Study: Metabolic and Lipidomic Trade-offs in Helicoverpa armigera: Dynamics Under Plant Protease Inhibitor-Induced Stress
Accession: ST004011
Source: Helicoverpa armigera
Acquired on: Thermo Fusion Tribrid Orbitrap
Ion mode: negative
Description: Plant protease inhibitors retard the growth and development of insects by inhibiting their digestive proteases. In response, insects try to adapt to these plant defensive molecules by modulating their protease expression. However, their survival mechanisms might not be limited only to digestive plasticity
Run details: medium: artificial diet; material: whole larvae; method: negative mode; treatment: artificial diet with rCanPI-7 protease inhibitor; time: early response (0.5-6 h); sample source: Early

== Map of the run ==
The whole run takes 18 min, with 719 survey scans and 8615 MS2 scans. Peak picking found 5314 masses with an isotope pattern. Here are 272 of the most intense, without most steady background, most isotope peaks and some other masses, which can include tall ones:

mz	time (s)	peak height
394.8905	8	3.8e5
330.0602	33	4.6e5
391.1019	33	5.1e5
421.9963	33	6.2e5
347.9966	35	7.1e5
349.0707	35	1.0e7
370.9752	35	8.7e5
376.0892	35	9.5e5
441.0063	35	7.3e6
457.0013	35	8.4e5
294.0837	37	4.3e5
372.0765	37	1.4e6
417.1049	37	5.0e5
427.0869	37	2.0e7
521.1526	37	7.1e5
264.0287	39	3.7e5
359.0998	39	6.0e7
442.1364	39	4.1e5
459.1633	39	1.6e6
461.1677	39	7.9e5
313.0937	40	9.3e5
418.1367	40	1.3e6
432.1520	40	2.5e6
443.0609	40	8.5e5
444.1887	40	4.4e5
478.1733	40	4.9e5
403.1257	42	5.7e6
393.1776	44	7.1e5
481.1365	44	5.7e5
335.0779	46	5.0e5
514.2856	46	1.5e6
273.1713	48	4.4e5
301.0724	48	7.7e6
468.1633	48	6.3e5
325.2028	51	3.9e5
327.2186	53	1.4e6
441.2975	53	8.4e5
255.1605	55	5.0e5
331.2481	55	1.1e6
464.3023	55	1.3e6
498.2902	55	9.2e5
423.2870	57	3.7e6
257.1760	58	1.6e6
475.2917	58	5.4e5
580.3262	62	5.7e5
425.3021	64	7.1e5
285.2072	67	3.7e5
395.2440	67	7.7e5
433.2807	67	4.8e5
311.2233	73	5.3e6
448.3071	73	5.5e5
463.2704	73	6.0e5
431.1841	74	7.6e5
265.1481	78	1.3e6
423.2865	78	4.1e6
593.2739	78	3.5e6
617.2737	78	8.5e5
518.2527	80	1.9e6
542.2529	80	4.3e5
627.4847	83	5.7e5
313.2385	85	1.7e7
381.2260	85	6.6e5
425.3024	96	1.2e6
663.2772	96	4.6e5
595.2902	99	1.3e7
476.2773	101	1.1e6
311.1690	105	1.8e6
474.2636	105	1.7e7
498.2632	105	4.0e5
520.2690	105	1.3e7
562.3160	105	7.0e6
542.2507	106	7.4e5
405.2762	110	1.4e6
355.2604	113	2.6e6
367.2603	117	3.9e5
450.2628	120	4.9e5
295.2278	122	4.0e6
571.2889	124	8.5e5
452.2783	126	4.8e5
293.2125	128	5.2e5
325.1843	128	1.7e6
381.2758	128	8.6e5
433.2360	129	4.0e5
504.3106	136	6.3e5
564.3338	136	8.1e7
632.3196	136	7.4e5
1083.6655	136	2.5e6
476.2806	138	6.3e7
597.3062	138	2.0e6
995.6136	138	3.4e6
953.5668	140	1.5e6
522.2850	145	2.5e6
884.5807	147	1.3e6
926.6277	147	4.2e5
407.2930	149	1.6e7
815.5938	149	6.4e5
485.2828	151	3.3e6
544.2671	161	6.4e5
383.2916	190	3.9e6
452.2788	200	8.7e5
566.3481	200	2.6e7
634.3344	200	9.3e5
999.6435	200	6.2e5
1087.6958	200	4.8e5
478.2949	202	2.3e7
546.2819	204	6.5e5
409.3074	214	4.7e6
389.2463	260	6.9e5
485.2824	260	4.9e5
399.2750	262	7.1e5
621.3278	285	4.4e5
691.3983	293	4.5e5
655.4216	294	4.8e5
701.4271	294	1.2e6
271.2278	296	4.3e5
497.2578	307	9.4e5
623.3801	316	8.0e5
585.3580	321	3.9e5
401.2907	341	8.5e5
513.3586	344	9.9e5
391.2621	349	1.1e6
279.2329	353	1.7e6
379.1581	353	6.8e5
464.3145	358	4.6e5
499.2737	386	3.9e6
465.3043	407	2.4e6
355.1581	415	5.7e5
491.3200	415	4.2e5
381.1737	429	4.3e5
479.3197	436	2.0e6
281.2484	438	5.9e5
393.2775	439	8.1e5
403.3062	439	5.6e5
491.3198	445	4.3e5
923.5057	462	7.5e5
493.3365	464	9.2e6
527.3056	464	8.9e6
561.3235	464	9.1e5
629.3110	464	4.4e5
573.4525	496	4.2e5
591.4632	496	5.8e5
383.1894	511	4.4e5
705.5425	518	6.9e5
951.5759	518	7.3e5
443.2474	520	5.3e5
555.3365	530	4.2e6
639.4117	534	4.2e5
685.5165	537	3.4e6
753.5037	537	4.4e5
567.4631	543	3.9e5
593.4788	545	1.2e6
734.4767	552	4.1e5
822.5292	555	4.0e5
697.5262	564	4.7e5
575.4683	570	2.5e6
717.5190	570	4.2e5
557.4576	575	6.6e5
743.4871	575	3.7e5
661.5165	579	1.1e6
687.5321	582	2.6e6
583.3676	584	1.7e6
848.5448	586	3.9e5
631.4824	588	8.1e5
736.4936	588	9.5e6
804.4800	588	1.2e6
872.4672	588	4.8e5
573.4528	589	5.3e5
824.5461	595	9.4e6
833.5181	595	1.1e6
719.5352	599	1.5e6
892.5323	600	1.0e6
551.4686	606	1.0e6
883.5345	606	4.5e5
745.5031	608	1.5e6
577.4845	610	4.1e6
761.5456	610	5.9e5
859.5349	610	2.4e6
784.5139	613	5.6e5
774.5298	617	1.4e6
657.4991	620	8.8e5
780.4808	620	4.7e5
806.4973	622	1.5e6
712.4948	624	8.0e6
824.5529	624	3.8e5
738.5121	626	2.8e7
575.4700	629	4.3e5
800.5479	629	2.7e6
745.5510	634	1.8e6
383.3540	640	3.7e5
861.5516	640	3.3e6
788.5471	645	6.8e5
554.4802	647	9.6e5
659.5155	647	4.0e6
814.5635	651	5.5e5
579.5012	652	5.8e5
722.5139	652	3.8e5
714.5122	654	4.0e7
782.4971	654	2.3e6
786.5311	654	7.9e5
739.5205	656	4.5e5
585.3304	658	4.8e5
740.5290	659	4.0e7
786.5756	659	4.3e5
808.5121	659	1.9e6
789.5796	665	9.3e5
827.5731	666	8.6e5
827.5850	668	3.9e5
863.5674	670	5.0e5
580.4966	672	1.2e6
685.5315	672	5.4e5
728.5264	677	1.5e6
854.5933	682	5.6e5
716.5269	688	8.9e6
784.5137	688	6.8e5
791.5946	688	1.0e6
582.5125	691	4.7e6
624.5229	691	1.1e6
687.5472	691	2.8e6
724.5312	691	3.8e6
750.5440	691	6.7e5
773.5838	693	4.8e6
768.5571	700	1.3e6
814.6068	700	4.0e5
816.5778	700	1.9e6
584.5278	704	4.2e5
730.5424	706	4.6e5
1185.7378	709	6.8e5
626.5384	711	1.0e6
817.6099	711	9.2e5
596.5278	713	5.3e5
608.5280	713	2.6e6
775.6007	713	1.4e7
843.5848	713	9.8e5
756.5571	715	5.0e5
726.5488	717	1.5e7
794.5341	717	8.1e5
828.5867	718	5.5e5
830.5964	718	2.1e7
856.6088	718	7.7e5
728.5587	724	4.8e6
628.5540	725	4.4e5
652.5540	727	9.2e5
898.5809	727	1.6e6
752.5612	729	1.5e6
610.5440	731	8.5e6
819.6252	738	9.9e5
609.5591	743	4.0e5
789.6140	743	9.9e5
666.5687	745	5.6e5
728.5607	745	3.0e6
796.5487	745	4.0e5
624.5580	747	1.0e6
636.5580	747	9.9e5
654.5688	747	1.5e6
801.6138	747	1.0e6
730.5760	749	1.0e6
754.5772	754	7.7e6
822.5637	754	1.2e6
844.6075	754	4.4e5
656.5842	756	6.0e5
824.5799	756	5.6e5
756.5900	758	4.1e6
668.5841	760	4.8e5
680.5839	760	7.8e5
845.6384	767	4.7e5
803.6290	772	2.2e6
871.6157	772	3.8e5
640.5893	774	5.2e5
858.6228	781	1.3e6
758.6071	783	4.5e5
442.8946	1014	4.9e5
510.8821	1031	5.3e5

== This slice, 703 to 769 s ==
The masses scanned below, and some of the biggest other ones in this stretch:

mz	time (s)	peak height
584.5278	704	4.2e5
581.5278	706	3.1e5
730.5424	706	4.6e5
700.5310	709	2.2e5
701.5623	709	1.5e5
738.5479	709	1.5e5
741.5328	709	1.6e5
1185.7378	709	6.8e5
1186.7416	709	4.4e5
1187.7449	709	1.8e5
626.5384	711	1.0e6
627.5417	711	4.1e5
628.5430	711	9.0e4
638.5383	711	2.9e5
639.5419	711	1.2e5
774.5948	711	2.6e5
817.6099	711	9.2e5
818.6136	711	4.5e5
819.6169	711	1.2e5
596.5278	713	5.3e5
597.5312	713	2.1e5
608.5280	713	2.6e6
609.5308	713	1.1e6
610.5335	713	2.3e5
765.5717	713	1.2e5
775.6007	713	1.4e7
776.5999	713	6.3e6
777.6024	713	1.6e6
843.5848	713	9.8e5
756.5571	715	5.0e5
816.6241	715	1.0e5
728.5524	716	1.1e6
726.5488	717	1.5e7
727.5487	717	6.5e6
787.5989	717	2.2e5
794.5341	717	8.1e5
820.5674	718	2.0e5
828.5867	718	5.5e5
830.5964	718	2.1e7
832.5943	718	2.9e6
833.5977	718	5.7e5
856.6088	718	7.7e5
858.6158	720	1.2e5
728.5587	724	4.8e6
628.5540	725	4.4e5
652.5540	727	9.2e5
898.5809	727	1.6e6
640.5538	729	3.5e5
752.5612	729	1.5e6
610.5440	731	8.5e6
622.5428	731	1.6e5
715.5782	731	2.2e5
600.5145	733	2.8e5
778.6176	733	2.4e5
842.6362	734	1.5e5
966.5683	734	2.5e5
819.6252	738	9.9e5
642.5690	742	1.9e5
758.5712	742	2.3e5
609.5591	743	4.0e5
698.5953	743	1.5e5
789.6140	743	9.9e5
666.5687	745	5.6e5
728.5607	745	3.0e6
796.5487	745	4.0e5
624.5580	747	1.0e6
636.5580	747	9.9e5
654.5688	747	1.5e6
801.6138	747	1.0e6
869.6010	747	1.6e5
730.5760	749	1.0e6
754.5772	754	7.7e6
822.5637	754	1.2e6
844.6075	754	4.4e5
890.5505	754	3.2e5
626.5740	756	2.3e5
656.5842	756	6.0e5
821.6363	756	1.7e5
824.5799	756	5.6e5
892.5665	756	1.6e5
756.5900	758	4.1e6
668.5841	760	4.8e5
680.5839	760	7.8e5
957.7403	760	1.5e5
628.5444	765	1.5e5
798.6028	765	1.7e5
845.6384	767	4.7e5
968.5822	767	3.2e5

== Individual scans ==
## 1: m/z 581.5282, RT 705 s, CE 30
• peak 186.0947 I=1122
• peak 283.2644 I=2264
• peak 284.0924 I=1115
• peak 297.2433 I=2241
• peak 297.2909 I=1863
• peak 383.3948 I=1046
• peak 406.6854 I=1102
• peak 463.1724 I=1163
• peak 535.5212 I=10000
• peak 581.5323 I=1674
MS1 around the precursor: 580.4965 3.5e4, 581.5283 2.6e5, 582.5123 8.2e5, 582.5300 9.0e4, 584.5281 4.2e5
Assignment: Best ion formula, uncertain: C35H69N2O4-. (p = 0.78).
Peak assignments: 581.5323 C35H69N2O4- (precursor); 535.5212 C34H67N2O2- loss of CH2O2; 297.2909 C18H37N2O-; 297.2433 C18H33O3-; 283.2644 C18H35O2-

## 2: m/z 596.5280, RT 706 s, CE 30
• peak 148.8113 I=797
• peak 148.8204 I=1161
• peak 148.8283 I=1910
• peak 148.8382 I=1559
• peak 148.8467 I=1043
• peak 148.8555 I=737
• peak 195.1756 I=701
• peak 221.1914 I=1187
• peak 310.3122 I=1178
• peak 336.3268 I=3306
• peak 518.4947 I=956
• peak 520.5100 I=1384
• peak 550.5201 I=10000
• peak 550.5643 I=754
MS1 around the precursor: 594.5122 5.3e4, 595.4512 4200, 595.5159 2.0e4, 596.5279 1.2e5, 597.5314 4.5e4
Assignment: The ion is C36H70NO5-. (p = 0.98).
Peak assignments: 550.5201 C35H68NO3- loss of CH2O2; 520.5100 C34H66NO2- loss of C2H4O3; 518.4947 C34H64NO2- loss of C2H6O3; 336.3268 C22H42NO-; 310.3122 C20H40NO-; 221.1914 C15H25O-; 195.1756 C13H23O-

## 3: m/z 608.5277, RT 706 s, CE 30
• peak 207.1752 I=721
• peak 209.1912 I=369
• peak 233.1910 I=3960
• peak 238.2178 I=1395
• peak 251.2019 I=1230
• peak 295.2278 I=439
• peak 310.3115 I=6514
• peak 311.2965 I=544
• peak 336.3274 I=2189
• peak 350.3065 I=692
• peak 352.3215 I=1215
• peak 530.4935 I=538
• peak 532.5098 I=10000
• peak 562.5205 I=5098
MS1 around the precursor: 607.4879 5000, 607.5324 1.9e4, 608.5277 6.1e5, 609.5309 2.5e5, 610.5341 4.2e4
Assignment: The ion is C37H70NO5-. (p = 1.00).
Peak assignments: 562.5205 C36H68NO3- loss of CH2O2; 532.5098 C35H66NO2- loss of C2H4O3; 530.4935 C35H64NO2- loss of C2H6O3; 352.3215 C22H42NO2-; 350.3065 C22H40NO2-; 336.3274 C22H42NO-; 311.2965 C20H39O2-; 310.3115 C20H40NO-; 295.2278 C18H31O3-; 251.2019 C16H27O2-; 238.2178 C15H28NO-; 233.1910 C16H25O-; 207.1752 C14H23O-

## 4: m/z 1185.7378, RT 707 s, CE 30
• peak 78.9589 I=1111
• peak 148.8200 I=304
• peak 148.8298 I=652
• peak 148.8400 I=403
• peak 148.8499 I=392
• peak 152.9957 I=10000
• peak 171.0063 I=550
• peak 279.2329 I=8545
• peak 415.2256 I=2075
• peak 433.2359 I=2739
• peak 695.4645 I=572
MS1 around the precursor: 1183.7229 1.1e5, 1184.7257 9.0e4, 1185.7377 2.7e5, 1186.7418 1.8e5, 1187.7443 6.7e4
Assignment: Likely formula C63H112O16P2 ([M-H]-, ion C63H111O16P2-). (p = 0.74). Likely class: Glycerophospholipids.
Chance of each structure for C63H112O16P2 [M-H]-: CCCCCC=CCC=CCCCCCCCC(=O)OCC(O)COP(=O)(O)OCC(O)COP(=O)(O)OCC(COC(=O)CCCCCCCC=CCC=CCCCCC)OC(=O)CCCCCCCC=CCC=CCCCCC, p=0.43; 1,2,2'-trilinoleoyl-,1'-monolysocardiolipin, CCCCCC=CCC=CCCCCCCCC(=O)OCC(COP(=O)(O)OCC(O)COP(=O)(O)OCC(CO)OC(=O)CCCCCCCC=CCC=CCCCCC)OC(=O)CCCCCCCC=CCC=CCCCCC, p=0.15; something else, p=0.42
Peak assignments: 279.2329 C18H31O2-; 171.0063 C3H8O6P-; 152.9957 C3H6O5P-; 78.9589 O3P-

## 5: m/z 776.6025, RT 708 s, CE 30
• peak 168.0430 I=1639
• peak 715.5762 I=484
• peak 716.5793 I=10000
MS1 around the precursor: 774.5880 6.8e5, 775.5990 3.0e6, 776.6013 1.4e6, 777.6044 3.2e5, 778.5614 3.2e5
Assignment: Likely the lipid SM 36:1;O2 (C41H83N2O6P, [M+HCOO]-). The selected precursor is its M+1 isotope peak. (p = 0.87)

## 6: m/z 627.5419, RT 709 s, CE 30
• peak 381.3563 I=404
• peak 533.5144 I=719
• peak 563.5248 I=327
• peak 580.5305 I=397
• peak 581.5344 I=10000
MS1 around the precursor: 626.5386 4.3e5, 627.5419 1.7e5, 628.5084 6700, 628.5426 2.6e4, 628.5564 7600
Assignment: The ion is C37H72NO6-. The selected precursor is its M+1 isotope peak.

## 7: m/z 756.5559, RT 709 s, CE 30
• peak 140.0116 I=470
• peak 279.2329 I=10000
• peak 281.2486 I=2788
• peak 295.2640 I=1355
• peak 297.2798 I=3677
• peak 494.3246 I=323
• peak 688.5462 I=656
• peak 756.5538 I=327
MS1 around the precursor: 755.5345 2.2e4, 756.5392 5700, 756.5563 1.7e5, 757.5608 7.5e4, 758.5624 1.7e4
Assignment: Fragments are those of a phosphatidylethanolamine. Mass fits PE 37:2, C42H80NO8P, as [M-H]-.
Peak assignments: 756.5538 C42H79NO8P- (precursor); 297.2798 C19H37O2-; 295.2640 C19H35O2-; 281.2486 C18H33O2-; 279.2329 C18H31O2-; 140.0116 C2H7NO4P-

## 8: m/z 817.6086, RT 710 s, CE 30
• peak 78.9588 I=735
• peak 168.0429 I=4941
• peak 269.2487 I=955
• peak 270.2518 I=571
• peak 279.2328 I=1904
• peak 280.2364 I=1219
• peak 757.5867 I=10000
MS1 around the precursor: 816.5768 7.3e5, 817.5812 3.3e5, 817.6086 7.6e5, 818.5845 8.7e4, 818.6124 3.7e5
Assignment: Likely the lipid SM 38:2;O3 (C43H85N2O7P, [M+HCOO]-). (p = 0.80).
Peak assignments: 757.5867 C42H82N2O7P- loss of C2H4O2; 279.2328 C18H31O2-; 269.2487 C17H33O2-; 168.0429 C4H11NO4P-; 78.9588 O3P-

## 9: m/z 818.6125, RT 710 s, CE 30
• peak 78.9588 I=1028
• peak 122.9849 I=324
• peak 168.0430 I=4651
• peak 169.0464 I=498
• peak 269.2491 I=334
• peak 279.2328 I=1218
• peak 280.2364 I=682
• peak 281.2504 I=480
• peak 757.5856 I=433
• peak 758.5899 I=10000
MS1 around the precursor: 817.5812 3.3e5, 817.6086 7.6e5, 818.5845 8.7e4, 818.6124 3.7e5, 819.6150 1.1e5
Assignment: Likely the lipid SM 38:2;O3 (C43H85N2O7P, [M+HCOO]-). The selected precursor is its M+1 isotope peak. (p = 0.75)

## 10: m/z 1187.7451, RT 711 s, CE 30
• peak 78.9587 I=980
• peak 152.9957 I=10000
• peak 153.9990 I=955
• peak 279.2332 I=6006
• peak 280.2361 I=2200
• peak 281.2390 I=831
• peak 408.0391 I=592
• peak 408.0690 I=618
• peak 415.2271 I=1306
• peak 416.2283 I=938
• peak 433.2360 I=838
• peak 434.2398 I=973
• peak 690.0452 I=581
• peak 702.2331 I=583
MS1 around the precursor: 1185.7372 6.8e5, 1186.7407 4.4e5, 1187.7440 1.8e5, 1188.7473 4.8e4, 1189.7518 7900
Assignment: Best ion formula, uncertain: C63H111O16P2-. The selected precursor is its M+2 isotope peak. (p = 0.72)

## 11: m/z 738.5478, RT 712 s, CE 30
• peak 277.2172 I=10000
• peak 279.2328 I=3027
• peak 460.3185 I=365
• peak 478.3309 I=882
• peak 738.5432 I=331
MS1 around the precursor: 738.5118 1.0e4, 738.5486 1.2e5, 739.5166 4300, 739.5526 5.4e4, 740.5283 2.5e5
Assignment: Best ion formula, uncertain: C42H77NO7P-.
Peak assignments: 738.5432 C42H77NO7P- (precursor); 478.3309 C24H49NO6P-; 279.2328 C18H31O2-; 277.2172 C18H29O2-

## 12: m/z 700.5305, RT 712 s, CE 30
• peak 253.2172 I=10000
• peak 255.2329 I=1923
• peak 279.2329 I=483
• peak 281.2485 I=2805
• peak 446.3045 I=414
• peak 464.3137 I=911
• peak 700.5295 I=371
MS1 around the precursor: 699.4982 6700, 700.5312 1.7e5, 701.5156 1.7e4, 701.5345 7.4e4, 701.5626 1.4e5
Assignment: Likely formula C39H76NO7P ([M-H]-, ion C39H75NO7P-). (p = 0.96). Likely class: Glycerophospholipids.
Peak assignments: 700.5295 C39H75NO7P- (precursor); 464.3137 C23H47NO6P-; 446.3045 C23H45NO5P-; 281.2485 C18H33O2-; 279.2329 C18H31O2-; 255.2329 C16H31O2-; 253.2172 C16H29O2-

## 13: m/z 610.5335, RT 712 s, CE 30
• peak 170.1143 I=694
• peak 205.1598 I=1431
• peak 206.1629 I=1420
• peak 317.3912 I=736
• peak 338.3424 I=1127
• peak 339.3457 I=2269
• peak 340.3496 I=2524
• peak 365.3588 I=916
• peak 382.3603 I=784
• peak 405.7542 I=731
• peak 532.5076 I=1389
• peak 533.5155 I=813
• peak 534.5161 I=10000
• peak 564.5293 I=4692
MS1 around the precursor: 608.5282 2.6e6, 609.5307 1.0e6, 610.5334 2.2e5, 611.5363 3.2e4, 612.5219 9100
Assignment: Precursor loses CH2O2 to 564.5293. Tentative formulas, best first: C39H68N3O2- 0.25.

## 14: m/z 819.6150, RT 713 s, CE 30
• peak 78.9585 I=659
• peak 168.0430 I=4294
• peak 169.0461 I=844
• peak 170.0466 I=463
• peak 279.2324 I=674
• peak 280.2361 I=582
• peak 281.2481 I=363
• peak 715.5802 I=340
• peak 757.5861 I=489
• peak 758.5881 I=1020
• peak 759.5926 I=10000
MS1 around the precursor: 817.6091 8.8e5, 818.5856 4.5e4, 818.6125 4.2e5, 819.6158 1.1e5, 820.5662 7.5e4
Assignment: A weak lead: SM 38:2;O3, C43H85N2O7P, [M+HCOO]-. The selected precursor is its M+2 isotope peak. (p = 0.62)

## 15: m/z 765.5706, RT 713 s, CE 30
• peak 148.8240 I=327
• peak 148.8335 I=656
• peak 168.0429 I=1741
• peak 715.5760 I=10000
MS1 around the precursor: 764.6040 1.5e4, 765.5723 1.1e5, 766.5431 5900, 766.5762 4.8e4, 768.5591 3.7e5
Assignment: Best ion formula, uncertain: C41H83ClN2O6P-.

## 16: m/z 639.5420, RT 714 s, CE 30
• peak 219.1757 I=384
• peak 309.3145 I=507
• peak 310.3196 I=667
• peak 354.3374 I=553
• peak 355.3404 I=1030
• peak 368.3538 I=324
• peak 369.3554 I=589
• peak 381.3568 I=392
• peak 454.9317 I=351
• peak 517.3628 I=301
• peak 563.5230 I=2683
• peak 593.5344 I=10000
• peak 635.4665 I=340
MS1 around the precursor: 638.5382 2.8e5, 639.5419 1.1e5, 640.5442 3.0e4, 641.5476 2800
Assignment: Best ion formula, uncertain: C38H72NO6-. The selected precursor is its M+1 isotope peak.

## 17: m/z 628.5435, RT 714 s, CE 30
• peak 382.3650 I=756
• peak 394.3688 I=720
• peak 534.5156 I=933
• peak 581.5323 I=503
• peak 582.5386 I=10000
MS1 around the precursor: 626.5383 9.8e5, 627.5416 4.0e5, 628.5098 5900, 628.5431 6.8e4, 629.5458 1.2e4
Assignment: Reads as inorganic or metal-containing ion. (p = 0.80)

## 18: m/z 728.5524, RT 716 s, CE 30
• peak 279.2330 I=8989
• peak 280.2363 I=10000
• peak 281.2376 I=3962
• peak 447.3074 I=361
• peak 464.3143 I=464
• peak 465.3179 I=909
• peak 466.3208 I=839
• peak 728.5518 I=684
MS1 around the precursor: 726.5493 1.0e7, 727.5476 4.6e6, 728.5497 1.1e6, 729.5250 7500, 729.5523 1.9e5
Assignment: The ion is C41H77NO7P-. The selected precursor is its M+2 isotope peak. (p = 0.95)

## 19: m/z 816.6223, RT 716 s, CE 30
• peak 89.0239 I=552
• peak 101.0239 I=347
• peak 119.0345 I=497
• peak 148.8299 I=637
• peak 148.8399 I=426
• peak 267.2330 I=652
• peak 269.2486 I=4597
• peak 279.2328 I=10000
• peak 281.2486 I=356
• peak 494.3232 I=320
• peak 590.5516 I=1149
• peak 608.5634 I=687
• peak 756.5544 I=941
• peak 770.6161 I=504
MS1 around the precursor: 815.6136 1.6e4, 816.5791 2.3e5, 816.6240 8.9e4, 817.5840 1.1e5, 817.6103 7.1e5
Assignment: Best ion formula, uncertain: C45H86NO11-. (p = 0.61) The spectrum may be mixed.
Peak assignments: 770.6161 C44H84NO9- loss of CH2O2; 608.5634 C38H74NO4-; 590.5516 C38H72NO3-; 279.2328 C18H31O2-; 269.2486 C17H33O2-; 267.2330 C17H31O2-; 119.0345 C4H7O4-; 89.0239 C3H5O3-

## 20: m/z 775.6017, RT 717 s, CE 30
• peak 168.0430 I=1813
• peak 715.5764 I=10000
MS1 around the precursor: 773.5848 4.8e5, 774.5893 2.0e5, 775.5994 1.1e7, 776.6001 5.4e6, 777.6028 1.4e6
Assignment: Elutes with scan 15, and the two masses fit one molecule, C41H83N2O6P, as [M+Cl]- there and [M+HCOO]- here. [M+HCOO]- of SM 36:1;O2, C41H83N2O6P. (p = 0.96).
Peak assignments: 715.5764 C40H80N2O6P- loss of C2H4O2; 168.0430 C4H11NO4P-

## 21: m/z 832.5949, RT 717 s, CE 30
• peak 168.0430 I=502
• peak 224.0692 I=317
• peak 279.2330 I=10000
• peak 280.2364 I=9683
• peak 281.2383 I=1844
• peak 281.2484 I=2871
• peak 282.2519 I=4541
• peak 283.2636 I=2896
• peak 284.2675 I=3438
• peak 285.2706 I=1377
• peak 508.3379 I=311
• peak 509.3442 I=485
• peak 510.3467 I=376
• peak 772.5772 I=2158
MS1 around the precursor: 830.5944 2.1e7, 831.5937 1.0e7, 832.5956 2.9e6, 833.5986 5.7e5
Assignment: Best ion formula, uncertain: C45H85NO10P-. The selected precursor is its M+2 isotope peak.

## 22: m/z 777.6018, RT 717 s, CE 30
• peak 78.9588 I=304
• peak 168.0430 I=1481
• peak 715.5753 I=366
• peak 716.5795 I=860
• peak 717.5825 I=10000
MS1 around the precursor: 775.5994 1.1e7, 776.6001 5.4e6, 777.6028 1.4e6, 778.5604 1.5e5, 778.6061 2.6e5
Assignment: A weak lead: SM 36:1;O2, C41H83N2O6P, [M+HCOO]-. The selected precursor is its M+2 isotope peak. (p = 0.59)

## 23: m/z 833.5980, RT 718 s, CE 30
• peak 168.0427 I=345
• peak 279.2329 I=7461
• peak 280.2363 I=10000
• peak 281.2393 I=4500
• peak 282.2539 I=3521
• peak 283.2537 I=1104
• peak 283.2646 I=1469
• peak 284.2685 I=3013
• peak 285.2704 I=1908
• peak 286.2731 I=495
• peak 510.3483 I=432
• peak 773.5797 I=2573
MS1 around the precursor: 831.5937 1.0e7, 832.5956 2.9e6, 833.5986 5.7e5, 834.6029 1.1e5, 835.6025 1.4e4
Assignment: Best ion formula, uncertain: C44H86N2O10P-. Another ion of the same compound would help confirm this. (p = 0.57).
Peak assignments: 773.5797 C42H82N2O8P- loss of C2H4O2; 283.2646 C18H35O2-; 279.2329 C18H31O2-

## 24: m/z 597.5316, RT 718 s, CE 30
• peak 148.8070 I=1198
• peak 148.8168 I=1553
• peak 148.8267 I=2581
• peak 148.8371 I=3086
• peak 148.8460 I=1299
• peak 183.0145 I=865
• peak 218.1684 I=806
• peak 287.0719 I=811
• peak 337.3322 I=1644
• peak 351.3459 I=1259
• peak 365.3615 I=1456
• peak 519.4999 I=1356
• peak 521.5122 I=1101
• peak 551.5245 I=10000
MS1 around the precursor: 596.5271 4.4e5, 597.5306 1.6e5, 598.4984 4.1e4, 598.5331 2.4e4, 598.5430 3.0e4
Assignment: The ion is C36H70NO5-. The selected precursor is its M+1 isotope peak.

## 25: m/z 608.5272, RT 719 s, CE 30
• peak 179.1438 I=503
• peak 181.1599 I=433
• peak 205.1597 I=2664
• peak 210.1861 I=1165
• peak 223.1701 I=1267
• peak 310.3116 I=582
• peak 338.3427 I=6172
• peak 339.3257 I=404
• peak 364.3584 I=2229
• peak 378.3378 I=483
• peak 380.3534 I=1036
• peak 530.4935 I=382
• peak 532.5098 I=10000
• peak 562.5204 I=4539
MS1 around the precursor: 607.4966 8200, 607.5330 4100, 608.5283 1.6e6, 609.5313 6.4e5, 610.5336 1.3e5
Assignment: Best ion formula, uncertain: C37H70NO5-. (p = 0.81).
Peak assignments: 562.5204 C36H68NO3- loss of CH2O2; 532.5098 C35H66NO2- loss of C2H4O3; 380.3534 C24H46NO2-; 378.3378 C24H44NO2-; 364.3584 C24H46NO-; 339.3257 C22H43O2-; 338.3427 C22H44NO-; 310.3116 C20H40NO-; 223.1701 C14H23O2-; 210.1861 C13H24NO-; 205.1597 C14H21O-; 181.1599 C12H21O-; 179.1438 C12H19O-

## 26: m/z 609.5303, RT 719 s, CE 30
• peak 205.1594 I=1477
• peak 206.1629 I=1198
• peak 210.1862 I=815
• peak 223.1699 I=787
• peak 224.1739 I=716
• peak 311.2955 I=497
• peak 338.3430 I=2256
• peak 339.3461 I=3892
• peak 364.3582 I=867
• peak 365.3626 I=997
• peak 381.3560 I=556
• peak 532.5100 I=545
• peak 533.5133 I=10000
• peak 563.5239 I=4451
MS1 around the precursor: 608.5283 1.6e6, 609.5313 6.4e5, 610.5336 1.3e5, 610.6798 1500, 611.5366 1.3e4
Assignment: Best ion formula, uncertain: C37H70NO5-. The selected precursor is its M+1 isotope peak.

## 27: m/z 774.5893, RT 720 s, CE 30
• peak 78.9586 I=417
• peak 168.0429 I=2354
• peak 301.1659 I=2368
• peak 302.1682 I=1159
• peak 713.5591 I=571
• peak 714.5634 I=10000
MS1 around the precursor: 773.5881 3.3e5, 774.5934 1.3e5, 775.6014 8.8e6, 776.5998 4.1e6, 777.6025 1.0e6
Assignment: A weak lead: SM 36:2;O2, C41H81N2O6P, [M+HCOO]-. The selected precursor is its M+1 isotope peak. (p = 0.86)

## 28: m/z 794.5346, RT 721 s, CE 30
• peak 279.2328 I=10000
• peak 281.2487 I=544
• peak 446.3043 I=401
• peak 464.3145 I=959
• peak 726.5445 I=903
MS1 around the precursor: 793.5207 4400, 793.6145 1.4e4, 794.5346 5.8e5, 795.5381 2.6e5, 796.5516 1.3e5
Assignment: Likely the lipid PE O-36:3 (C41H78NO7P, [M-H+HCOONa]-). Another ion of the same compound would help confirm this. (p = 0.89).
Peak assignments: 281.2487 C18H33O2-; 279.2328 C18H31O2-

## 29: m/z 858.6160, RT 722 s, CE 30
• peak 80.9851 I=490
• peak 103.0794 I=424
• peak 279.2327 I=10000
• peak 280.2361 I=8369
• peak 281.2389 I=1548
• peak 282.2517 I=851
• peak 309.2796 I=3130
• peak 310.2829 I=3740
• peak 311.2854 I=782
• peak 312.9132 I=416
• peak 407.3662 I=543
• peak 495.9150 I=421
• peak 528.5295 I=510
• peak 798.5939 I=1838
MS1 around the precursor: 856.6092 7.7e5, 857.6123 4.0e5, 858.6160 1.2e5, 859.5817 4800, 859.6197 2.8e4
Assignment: Best ion formula, uncertain: C47H87NO10P-. The selected precursor is its M+2 isotope peak.

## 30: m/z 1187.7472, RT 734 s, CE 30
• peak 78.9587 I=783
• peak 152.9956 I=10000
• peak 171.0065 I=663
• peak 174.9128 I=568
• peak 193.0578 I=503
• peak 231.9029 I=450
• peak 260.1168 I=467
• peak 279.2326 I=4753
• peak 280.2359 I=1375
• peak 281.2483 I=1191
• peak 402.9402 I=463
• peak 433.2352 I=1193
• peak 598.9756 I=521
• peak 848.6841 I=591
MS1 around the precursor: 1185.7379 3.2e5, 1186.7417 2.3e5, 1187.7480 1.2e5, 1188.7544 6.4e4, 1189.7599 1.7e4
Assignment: Best ion formula, uncertain: C63H111O16P2-. The selected precursor is its M+2 isotope peak. (p = 0.68)

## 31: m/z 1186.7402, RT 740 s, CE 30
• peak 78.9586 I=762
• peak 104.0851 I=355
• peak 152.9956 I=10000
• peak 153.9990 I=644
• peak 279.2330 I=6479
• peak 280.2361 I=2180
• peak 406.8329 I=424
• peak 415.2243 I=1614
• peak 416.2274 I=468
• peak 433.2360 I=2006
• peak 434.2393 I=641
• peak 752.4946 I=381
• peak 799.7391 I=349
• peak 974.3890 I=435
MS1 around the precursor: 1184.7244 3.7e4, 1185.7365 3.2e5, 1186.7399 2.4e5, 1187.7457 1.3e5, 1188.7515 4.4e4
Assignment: Best ion formula, uncertain: C63H111O16P2-. The selected precursor is its M+1 isotope peak. (p = 0.73)

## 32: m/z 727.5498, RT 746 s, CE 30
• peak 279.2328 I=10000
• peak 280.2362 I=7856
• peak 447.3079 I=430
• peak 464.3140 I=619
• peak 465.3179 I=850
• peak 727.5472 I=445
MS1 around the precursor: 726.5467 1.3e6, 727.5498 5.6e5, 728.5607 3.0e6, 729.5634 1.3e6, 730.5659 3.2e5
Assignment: Likely the lipid PE O-36:3 (C41H78NO7P, [M-H]-). The selected precursor is its M+1 isotope peak. (p = 0.89)

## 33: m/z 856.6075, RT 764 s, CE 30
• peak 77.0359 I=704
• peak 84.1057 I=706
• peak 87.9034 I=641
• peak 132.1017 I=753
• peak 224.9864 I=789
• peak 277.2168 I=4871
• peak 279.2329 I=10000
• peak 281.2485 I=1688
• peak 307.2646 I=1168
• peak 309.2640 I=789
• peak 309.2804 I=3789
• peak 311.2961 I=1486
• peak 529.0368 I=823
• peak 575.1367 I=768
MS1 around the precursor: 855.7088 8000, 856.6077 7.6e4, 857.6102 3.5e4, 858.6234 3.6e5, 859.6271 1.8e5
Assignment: [M+HCOO]- of PC 38:3, C46H86NO8P. (p = 0.93).
Peak assignments: 311.2961 C20H39O2-; 309.2804 C20H37O2-; 307.2646 C20H35O2-; 281.2485 C18H33O2-; 279.2329 C18H31O2-; 277.2168 C18H29O2-

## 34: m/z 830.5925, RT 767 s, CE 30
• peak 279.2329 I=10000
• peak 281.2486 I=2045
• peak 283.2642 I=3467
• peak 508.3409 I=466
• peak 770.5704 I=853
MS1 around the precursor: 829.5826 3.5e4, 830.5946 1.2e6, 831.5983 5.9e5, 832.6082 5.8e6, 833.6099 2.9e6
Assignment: Fragments are those of a phosphatidylcholine. Mass fits PC 36:2, C44H84NO8P, as [M+HCOO]-. Only the total of carbons and double bonds is known.
Peak assignments: 770.5704 C43H81NO8P- loss of C2H4O2; 508.3409 C25H51NO7P-; 283.2642 C18H35O2-; 281.2486 C18H33O2-; 279.2329 C18H31O2-

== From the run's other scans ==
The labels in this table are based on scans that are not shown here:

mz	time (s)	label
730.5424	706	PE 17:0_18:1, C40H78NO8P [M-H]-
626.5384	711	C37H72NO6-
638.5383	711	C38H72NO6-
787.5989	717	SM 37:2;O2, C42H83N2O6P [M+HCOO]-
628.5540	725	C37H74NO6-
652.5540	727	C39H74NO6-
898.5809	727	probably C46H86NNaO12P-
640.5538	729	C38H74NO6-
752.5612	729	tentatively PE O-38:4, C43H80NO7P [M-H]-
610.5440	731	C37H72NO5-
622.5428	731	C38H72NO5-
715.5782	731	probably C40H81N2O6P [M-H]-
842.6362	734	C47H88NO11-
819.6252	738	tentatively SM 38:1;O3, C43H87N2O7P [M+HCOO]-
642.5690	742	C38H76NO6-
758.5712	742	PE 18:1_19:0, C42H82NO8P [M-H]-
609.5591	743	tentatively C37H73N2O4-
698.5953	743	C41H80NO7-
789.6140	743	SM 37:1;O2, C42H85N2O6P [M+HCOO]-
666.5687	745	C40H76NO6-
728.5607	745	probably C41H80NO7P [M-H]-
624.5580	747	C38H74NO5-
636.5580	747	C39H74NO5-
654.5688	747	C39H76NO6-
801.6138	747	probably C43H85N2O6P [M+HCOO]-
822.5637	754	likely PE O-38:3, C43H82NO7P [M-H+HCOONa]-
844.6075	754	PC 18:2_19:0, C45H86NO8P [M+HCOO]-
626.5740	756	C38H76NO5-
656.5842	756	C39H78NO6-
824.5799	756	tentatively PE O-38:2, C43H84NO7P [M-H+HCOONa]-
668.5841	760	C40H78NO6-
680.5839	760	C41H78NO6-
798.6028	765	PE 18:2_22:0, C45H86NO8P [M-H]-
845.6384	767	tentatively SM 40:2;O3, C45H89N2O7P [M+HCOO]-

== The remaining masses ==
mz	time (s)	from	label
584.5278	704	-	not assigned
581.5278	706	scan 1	tentatively C35H69N2O4-
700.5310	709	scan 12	probably C39H76NO7P [M-H]-
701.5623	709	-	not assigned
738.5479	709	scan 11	tentatively C42H77NO7P-
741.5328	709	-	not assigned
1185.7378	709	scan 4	probably C63H112O16P2 [M-H]-
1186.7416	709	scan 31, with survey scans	probably an isotope peak of 1185.7378
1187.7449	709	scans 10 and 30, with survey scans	probably an isotope peak of 1185.7378
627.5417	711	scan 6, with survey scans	probably an isotope peak of 626.5384
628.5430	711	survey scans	probably an isotope peak of 626.5384
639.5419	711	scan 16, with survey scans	probably an isotope peak of 638.5383
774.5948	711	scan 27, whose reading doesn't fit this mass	not assigned
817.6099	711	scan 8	likely SM 38:2;O3, C43H85N2O7P [M+HCOO]-
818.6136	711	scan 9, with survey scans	probably an isotope peak of 817.6099
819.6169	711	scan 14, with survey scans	probably an isotope peak of 817.6099
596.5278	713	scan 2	C36H70NO5-
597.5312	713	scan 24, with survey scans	probably an isotope peak of 596.5278
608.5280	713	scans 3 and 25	C37H70NO5-
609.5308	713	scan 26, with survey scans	probably an isotope peak of 608.5280
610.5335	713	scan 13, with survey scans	probably an isotope peak of 608.5280
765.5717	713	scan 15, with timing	probably [M+Cl]- of the molecule that gives 775.6007 (SM 36:1;O2)
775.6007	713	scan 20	SM 36:1;O2, C41H83N2O6P [M+HCOO]-
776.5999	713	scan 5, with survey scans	probably an isotope peak of 775.6007
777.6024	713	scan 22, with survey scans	probably an isotope peak of 775.6007
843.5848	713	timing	probably [M+HCOO+HCOONa]- of the molecule that gives 775.6007 (SM 36:1;O2)
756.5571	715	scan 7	PE 37:2, C42H80NO8P [M-H]-
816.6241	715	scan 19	tentatively C45H86NO11- (the spectrum may be mixed)
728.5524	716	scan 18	perhaps an isotope peak of C41H77NO7P-
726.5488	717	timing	probably [M-H]- of the molecule that gives 794.5341 (likely PE O-36:3)
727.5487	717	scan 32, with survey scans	probably an isotope peak of 726.5488
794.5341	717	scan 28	likely PE O-36:3, C41H78NO7P [M-H+HCOONa]-
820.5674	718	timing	probably [M+Cl]- of the molecule that gives 830.5964 (PC 36:2)
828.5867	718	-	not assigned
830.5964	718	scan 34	PC 36:2, C44H84NO8P [M+HCOO]-
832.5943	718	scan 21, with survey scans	probably an isotope peak of 830.5964
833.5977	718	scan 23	tentatively C44H86N2O10P-
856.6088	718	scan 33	PC 38:3, C46H86NO8P [M+HCOO]-
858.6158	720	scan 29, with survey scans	probably an isotope peak of 856.6088
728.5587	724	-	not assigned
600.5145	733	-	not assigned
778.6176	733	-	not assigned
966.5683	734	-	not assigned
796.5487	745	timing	probably [M-H+HCOONa]- of the molecule that gives 728.5607 (C41H80NO7P)
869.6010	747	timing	probably [M+HCOO+HCOONa]- of the molecule that gives 801.6138 (C43H85N2O6P)
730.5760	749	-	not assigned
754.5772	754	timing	probably [M-H]- of the molecule that gives 822.5637 (likely PE O-38:3)
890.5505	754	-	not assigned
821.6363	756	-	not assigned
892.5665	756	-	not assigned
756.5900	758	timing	probably [M-H]- of the molecule that gives 824.5799 (tentatively PE O-38:2)
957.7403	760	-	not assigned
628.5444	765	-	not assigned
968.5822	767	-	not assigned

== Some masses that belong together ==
- At 713 s, 3 masses probably come from one molecule, SM 36:1;O2 (C41H83N2O6P): 775.6007 [M+HCOO]-, 765.5717 [M+Cl]- and 843.5848 [M+HCOO+HCOONa]-.
- At 717 s, 2 masses probably come from one molecule, likely PE O-36:3 (C41H78NO7P): 794.5341 [M-H+HCOONa]- and 726.5488 [M-H]-.
- At 718 s, 2 masses probably come from one molecule, PC 36:2 (C44H84NO8P): 830.5964 [M+HCOO]- and 820.5674 [M+Cl]-.
- At 745 s, 2 masses probably come from one molecule, C41H80NO7P: 728.5607 [M-H]- and 796.5487 [M-H+HCOONa]-.
- At 747 s, 2 masses probably come from one molecule, C43H85N2O6P: 801.6138 [M+HCOO]- and 869.6010 [M+HCOO+HCOONa]-.
- At 754 s, 2 masses probably come from one molecule, likely PE O-38:3 (C43H82NO7P): 822.5637 [M-H+HCOONa]- and 754.5772 [M-H]-.
- At 756 s, 2 masses probably come from one molecule, tentatively PE O-38:2 (C43H84NO7P): 824.5799 [M-H+HCOONa]- and 756.5900 [M-H]-.